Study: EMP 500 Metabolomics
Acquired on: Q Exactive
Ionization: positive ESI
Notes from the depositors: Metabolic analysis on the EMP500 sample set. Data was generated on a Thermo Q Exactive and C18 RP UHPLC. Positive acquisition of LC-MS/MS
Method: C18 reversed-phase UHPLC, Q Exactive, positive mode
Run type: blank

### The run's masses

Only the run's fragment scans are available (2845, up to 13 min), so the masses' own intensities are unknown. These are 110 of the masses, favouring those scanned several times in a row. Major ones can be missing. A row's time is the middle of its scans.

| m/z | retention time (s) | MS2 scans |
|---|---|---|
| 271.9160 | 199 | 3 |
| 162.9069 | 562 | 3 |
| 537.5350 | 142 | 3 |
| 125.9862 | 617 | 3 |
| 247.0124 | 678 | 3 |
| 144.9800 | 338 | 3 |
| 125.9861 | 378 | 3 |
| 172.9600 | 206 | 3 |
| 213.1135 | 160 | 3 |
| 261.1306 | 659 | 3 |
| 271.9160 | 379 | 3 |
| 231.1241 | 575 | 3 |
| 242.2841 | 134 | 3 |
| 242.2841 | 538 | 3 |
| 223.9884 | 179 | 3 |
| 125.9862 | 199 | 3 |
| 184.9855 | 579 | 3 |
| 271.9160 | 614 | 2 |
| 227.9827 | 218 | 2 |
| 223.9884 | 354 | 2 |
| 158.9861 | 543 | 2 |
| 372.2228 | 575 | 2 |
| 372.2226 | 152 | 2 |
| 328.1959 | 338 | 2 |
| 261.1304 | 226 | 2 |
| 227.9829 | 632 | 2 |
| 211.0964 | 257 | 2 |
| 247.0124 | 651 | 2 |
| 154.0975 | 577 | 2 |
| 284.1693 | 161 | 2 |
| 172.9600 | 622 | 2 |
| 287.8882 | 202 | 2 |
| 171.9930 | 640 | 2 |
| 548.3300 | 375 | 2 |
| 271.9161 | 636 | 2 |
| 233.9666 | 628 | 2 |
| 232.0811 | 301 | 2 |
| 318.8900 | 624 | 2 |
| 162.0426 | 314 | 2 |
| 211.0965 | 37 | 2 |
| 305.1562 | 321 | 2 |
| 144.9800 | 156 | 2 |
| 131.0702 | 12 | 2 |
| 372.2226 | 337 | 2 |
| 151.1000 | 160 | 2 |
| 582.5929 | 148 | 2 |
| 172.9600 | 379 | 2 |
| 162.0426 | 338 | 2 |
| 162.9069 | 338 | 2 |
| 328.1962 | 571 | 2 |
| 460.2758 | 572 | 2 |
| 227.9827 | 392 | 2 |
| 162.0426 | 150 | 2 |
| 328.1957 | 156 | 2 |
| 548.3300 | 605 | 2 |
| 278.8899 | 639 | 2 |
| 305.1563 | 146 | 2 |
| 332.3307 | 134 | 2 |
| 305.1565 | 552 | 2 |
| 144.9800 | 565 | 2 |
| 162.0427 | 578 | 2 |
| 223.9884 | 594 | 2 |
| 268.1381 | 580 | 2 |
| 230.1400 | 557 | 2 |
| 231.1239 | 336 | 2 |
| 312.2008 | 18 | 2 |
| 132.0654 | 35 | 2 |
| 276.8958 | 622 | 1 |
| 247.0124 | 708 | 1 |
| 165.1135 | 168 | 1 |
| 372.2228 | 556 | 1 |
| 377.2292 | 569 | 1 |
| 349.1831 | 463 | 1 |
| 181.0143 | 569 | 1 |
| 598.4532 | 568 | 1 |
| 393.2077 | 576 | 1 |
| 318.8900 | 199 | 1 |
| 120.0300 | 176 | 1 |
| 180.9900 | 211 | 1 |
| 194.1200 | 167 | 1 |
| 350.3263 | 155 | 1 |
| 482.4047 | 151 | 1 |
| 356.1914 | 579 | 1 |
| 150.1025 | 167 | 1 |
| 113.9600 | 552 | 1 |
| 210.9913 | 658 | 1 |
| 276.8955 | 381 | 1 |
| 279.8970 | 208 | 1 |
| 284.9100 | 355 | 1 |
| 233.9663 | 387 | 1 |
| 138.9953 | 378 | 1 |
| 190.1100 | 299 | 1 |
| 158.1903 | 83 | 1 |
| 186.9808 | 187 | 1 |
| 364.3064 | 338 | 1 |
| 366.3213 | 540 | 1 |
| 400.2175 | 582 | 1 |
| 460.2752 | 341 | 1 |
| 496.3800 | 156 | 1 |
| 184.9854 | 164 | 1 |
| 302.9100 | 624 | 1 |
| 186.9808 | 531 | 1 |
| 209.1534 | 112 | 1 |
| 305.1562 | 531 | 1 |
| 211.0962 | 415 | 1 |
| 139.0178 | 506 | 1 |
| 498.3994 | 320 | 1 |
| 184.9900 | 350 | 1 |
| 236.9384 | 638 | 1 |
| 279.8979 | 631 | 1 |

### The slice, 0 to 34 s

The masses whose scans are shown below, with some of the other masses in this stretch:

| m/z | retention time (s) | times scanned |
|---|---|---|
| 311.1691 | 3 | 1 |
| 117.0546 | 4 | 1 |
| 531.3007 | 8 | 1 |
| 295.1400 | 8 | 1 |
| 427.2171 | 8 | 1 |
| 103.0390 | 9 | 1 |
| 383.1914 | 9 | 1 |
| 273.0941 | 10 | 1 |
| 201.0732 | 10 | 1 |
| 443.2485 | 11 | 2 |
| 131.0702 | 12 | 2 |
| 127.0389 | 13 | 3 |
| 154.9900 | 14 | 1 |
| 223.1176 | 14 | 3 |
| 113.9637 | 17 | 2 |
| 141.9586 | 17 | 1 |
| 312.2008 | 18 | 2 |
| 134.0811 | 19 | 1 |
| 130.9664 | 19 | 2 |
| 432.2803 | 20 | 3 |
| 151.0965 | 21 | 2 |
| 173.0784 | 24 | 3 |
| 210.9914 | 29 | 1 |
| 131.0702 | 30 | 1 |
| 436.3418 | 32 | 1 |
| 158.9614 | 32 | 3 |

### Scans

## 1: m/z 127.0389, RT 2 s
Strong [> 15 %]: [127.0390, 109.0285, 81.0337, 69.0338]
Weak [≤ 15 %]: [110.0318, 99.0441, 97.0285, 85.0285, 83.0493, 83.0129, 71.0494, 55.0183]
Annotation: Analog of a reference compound (Cc1cc(O)c(C)o1); mass difference +13.9793, +O -H2. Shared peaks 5, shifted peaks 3. Likely C6H6O3, observed as [M+H]+. Treat the relationship as a lead only.
Annotated peaks: m/z 127.0390 C6H7O3+ (precursor); m/z 109.0285 C6H5O2+ (H2O lost); m/z 99.0441 C5H7O2+ (CO lost); m/z 85.0285 C4H5O2+ (C2H2O lost); m/z 83.0129 C4H3O2+ (C2H4O lost); m/z 81.0337 C5H5O+ (CH2O2 lost); m/z 71.0494 C4H7O+ (C2O2 lost); m/z 69.0338 C4H5O+ (C2H2O2 lost); m/z 55.0183 C3H3O+ (C3H4O2 lost)

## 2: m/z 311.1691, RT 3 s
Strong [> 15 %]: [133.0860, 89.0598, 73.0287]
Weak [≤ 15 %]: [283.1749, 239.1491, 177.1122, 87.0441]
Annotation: [M+H]+ of C13H26O8, probably O=COCCOCCOCCOCCOCCOCCO. Confidence 0.71. Class: Carboxylic acids and derivatives.
Annotated peaks: m/z 283.1749 C12H27O7+ (CO lost); m/z 177.1122 C8H17O4+; m/z 89.0598 C4H9O2+; m/z 73.0287 C3H5O2+
Structure candidates for C13H26O8 [M+H]+, most likely first: O=COCCOCCOCCOCCOCCOCCO, p=0.71; O=C(O)CCOCCOCCOCCOCCOCCO, p=0.03; something else, p=0.26

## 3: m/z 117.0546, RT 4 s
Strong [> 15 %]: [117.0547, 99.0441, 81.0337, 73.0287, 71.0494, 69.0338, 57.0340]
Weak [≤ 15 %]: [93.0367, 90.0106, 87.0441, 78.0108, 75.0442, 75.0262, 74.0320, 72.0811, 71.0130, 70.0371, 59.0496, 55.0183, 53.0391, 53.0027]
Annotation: Level 3: related to the [M+H-H2O]+ ion of Monomethyl glutaric acid, COC(=O)CCCC(=O)O, with -C (-12.0000 Da). 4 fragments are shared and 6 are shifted. Ion formula C5H9O3+. The link is tentative.
Annotated peaks: m/z 117.0547 C5H9O3+ (precursor); m/z 99.0441 C5H7O2+ (H2O lost); m/z 87.0441 C4H7O2+ (CH2O lost); m/z 81.0337 C5H5O+ (2 H2O lost); m/z 73.0287 C3H5O2+ (C2H4O lost); m/z 71.0494 C4H7O+ (CH2O2 lost); m/z 69.0338 C4H5O+ (CH4O2 lost); m/z 59.0496 C3H7O+ (C2H2O2 lost); m/z 57.0340 C3H5O+ (C2H4O2 lost); m/z 55.0183 C3H3O+ (C2H6O2 lost); m/z 53.0391 C4H5+ (CH2O2 + H2O lost)

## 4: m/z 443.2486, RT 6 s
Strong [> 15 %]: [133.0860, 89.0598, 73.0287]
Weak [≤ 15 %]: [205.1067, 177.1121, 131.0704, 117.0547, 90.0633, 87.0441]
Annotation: Ion C19H39O11+, likely [M+H]+ of C19H38O11; structure open. Confidence 0.76.
Annotated peaks: m/z 177.1121 C8H17O4+; m/z 89.0598 C4H9O2+; m/z 87.0441 C4H7O2+; m/z 73.0287 C3H5O2+
Structure candidates for C19H38O11 [M+H]+, most likely first: O=COCCOCCOCCOCCOCCOCCOCCOCCOCCO (in silico), p=0.17; O=C(O)CCOCCOCCOCCOCCOCCOCCOCCOCCO, p=0.05; something else, p=0.78

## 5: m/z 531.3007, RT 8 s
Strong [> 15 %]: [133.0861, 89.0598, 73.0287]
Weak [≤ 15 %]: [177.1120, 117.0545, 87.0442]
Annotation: Best ion formula, uncertain: C23H47O13+. Confidence 0.70.
Annotated peaks: m/z 89.0598 C4H9O2+; m/z 87.0442 C4H7O2+; m/z 73.0287 C3H5O2+
Structure candidates for C23H46O13 [M+H]+, most likely first: O=C(O)CCOCCOCCOCCOCCOCCOCCOCCOCCOCCOCCO, p=0.11; O=COCCOCCOCCOCCOCCOCCOCCOCCOCCOCCOCCO (in silico), p=0.07; COC(=O)COCCOCCOCCOCCOCCOCCOCCOCCOCCOCCO, p=0.06; something else, p=0.76

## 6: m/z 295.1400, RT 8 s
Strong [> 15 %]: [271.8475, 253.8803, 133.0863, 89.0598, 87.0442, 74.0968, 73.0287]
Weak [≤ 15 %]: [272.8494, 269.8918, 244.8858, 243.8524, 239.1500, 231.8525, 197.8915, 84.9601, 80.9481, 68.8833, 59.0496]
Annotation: Best ion formula, uncertain: C12H23O8+. The call may need more than this one scan. Confidence 0.55.
Annotated peaks: m/z 239.1500 C10H23O6+ (C2O2 lost); m/z 89.0598 C4H9O2+; m/z 87.0442 C4H7O2+; m/z 73.0287 C3H5O2+; m/z 59.0496 C3H7O+

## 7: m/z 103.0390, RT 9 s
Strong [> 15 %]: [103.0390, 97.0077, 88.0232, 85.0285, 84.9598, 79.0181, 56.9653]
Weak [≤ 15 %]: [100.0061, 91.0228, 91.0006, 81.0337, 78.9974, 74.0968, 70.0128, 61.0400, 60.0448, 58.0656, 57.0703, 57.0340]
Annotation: Best ion formula, uncertain: C4H7O3+. Much of the strong signal is not assigned to this ion.

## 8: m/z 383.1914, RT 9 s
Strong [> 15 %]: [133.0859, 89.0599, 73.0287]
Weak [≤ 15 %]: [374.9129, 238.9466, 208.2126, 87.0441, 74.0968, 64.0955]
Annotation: Best ion formula, uncertain: C16H31O10+. Confidence 0.62.
Annotated peaks: m/z 89.0599 C4H9O2+; m/z 87.0441 C4H7O2+; m/z 73.0287 C3H5O2+
Structure candidates for C16H30O10 [M+H]+, most likely first: O=C(O)CCOCCOCCOCCOCCOCCOCCC(=O)O, p=0.11; O=COCCOCCOCCOCCOCCOCCOCCOC=O (in silico), p=0.05; something else, p=0.84

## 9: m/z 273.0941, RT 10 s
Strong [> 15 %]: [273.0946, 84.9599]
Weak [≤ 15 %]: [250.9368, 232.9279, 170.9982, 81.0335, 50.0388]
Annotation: Reads as inorganic or metal-containing ion. Confidence 0.80.

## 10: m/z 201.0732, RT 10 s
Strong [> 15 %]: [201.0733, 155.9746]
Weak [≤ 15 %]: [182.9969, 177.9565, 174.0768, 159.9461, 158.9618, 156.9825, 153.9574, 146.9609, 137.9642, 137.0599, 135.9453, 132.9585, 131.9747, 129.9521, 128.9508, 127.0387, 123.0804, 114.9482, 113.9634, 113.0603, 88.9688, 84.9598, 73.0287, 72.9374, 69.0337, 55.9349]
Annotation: Reads as inorganic or metal-containing ion. Confidence 0.80.

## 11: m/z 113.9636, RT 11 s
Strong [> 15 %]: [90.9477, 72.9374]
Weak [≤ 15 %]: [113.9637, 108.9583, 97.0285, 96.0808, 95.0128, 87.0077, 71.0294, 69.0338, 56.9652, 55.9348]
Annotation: Probably not a sample metabolite as such: iron adduct ion, FeC2H4NO+. Confidence 0.97.

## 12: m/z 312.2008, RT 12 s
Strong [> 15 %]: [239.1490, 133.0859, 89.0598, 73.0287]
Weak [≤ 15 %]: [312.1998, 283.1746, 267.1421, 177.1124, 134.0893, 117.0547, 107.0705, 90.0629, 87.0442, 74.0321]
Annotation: Best ion formula, uncertain: C13H30NO7+. The call may need more than this one scan. Confidence 0.61.
Annotated peaks: m/z 312.1998 C13H30NO7+ (precursor); m/z 283.1746 C12H27O7+ (CH3N lost); m/z 267.1421 C11H23O7+ (C2H7N lost); m/z 239.1490 C10H23O6+ (C3H7NO lost); m/z 177.1124 C8H17O4+; m/z 89.0598 C4H9O2+; m/z 87.0442 C4H7O2+; m/z 73.0287 C3H5O2+
Structure candidates for C13H26O7 [M+NH4]+, most likely first: CCOC(=O)CCOCCOCCOCCOCCO, p=0.07; CC(=O)COCCOCCOCCOCCOCCO, p=0.07; CCC(=O)OCCOCCOCCOCCOCCO (in silico), p=0.05; OCCOCCOCCOCCOCCOCC1CO1, p=0.04; something else, p=0.77

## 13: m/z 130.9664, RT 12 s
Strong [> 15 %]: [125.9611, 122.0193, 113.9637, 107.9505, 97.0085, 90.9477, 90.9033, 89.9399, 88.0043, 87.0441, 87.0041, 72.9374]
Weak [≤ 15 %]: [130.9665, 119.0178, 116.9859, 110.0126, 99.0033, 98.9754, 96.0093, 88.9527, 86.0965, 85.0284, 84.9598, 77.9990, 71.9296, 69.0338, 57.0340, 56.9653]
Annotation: Probably not a sample metabolite as such: iron adduct ion, FeC2H5NO2+. Confidence 0.97.

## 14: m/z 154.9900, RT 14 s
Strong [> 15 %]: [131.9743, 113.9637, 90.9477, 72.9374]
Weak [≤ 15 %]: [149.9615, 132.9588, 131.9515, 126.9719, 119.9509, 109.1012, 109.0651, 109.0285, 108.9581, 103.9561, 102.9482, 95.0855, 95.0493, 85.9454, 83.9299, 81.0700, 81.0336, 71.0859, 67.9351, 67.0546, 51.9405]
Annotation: Reads as inorganic or metal-containing ion. Confidence 0.80.

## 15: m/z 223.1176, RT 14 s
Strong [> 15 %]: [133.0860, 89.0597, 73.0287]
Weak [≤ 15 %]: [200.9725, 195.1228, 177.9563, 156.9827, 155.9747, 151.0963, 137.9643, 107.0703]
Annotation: Tentatively 2-[2-[2-(2-hydroxyethoxy)ethoxy]ethoxy]ethyl formate, O=COCCOCCOCCOCCO or a related isomer (C9H18O6, [M+H]+). Confidence 0.52. Class: Carboxylic acids and derivatives.
Annotated peaks: m/z 195.1228 C8H19O5+ (CO lost); m/z 107.0703 C4H11O3+; m/z 89.0597 C4H9O2+; m/z 73.0287 C3H5O2+
Structure candidates for C9H18O6 [M+H]+, most likely first: 2-[2-[2-(2-hydroxyethoxy)ethoxy]ethoxy]ethyl formate, O=COCCOCCOCCOCCO, p=0.44; something else, p=0.56

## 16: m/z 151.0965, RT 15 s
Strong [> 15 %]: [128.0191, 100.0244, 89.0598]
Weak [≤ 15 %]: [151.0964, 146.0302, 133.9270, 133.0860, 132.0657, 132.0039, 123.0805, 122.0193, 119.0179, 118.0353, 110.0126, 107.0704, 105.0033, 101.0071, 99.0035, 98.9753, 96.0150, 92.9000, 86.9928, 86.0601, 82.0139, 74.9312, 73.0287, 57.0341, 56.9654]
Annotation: Tentatively Triethylene glycol, OCCOCCOCCO or a related isomer (C6H14O4, [M+H]+). Confidence 0.51.
Annotated peaks: m/z 151.0964 C6H15O4+ (precursor); m/z 89.0598 C4H9O2+ (C2H6O2 lost)
Structure candidates for C6H14O4 [M+H]+, most likely first: Triethylene glycol, OCCOCCOCCO, p=0.47; something else, p=0.53

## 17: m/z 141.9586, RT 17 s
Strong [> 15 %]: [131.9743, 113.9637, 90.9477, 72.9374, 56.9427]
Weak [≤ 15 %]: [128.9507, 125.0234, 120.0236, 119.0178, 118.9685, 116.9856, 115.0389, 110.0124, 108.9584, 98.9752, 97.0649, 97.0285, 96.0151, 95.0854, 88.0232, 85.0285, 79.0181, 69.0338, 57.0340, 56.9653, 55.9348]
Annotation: Reads as inorganic or metal-containing ion. Confidence 0.80.

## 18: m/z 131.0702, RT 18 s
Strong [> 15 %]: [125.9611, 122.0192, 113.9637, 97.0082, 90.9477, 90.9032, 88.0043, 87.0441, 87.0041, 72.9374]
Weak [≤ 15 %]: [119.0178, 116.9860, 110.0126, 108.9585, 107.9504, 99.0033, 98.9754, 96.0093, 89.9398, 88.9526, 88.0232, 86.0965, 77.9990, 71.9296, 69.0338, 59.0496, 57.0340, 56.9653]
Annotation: Best ion formula, uncertain: C6H11O3+. This scan alone may not settle the call. Much of the strong signal is not assigned to this ion.

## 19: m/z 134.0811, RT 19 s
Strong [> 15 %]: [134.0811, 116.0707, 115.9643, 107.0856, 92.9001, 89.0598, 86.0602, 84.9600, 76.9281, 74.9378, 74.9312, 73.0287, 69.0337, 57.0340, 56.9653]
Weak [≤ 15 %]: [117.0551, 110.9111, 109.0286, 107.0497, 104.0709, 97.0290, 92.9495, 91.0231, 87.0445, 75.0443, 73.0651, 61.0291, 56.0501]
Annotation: Composition C5H12NO3+; not identified further.

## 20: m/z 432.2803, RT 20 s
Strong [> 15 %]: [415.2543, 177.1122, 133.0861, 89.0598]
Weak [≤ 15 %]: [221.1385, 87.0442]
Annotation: [M+NH4]+ of C18H38O10, probably Nonaethylene glycol, OCCOCCOCCOCCOCCOCCOCCOCCOCCO. Confidence 0.88. Class: Organooxygen compounds.
Annotated peaks: m/z 415.2543 C18H39O10+ (NH3 lost); m/z 177.1122 C8H17O4+; m/z 89.0598 C4H9O2+; m/z 87.0442 C4H7O2+
Structure candidates for C18H38O10 [M+NH4]+, most likely first: Nonaethylene glycol, OCCOCCOCCOCCOCCOCCOCCOCCOCCO, p=0.88; something else, p=0.12

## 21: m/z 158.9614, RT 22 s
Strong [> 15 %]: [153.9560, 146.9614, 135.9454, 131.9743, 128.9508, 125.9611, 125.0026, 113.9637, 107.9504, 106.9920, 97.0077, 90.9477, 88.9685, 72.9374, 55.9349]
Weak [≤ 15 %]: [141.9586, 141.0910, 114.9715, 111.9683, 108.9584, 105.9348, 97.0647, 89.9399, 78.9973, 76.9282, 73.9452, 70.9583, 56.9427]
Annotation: Reads as salt cluster ion. Confidence 0.80.

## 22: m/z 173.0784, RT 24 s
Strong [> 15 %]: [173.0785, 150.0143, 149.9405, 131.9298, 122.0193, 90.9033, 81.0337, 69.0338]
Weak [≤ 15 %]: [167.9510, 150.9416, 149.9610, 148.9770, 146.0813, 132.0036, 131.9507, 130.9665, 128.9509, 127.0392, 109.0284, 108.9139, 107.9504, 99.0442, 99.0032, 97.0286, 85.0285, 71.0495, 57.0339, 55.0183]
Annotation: Best ion formula, uncertain: C6H14NaO4+. Much of the strong signal is not assigned to this ion.

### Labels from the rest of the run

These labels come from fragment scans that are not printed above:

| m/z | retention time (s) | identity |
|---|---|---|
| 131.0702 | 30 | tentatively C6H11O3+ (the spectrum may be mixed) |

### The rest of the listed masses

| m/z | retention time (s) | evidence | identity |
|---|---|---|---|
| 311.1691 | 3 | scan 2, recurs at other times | likely O=COCCOCCOCCOCCOCCOCCO, C13H26O8 [M+H]+, usually a lab contaminant (perhaps background, or a peak's tail) |
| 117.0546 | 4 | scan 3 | C5H9O3+ |
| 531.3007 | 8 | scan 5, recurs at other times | tentatively C23H47O13+ (perhaps background, or a peak's tail) |
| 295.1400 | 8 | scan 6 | tentatively C12H23O8+ |
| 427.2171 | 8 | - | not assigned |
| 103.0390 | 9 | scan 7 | tentatively C4H7O3+ (the spectrum may be mixed) |
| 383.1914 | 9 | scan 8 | tentatively C16H31O10+ |
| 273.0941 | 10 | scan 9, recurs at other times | probably an inorganic or metal-containing ion (perhaps background, or a peak's tail) |
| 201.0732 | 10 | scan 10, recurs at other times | probably an inorganic or metal-containing ion (perhaps background, or a peak's tail) |
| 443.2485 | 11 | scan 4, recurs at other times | probably C19H38O11 [M+H]+ (perhaps background, or a peak's tail) |
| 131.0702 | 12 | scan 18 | tentatively C6H11O3+ (the spectrum may be mixed) |
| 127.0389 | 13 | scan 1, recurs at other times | probably C6H6O3 [M+H]+ (perhaps background, or a peak's tail) |
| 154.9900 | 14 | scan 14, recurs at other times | probably an inorganic or metal-containing ion (perhaps background, or a peak's tail) |
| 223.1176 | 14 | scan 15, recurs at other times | tentatively 2-[2-[2-(2-hydroxyethoxy)ethoxy]ethoxy]ethyl formate or an isomer, C9H18O6 [M+H]+, usually a lab contaminant (perhaps background, or a peak's tail) |
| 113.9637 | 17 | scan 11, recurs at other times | probably an iron adduct ion (perhaps background, or a peak's tail) |
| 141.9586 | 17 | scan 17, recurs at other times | probably an inorganic or metal-containing ion (perhaps background, or a peak's tail) |
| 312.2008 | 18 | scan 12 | tentatively C13H30NO7+ |
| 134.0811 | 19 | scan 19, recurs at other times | probably C5H12NO3+ (perhaps background, or a peak's tail) |
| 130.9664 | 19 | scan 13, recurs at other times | probably an iron adduct ion (perhaps background, or a peak's tail) |
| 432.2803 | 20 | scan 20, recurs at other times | likely Nonaethylene glycol, C18H38O10 [M+NH4]+, usually a lab contaminant (perhaps background, or a peak's tail) |
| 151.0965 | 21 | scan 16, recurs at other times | tentatively Triethylene glycol or an isomer, C6H14O4 [M+H]+, usually a lab contaminant (perhaps background, or a peak's tail) |
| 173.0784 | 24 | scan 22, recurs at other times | tentatively C6H14NaO4+ (the spectrum may be mixed) (perhaps background, or a peak's tail) |
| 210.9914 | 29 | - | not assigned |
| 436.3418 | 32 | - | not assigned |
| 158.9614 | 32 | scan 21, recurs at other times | probably a salt cluster ion (perhaps background, or a peak's tail) |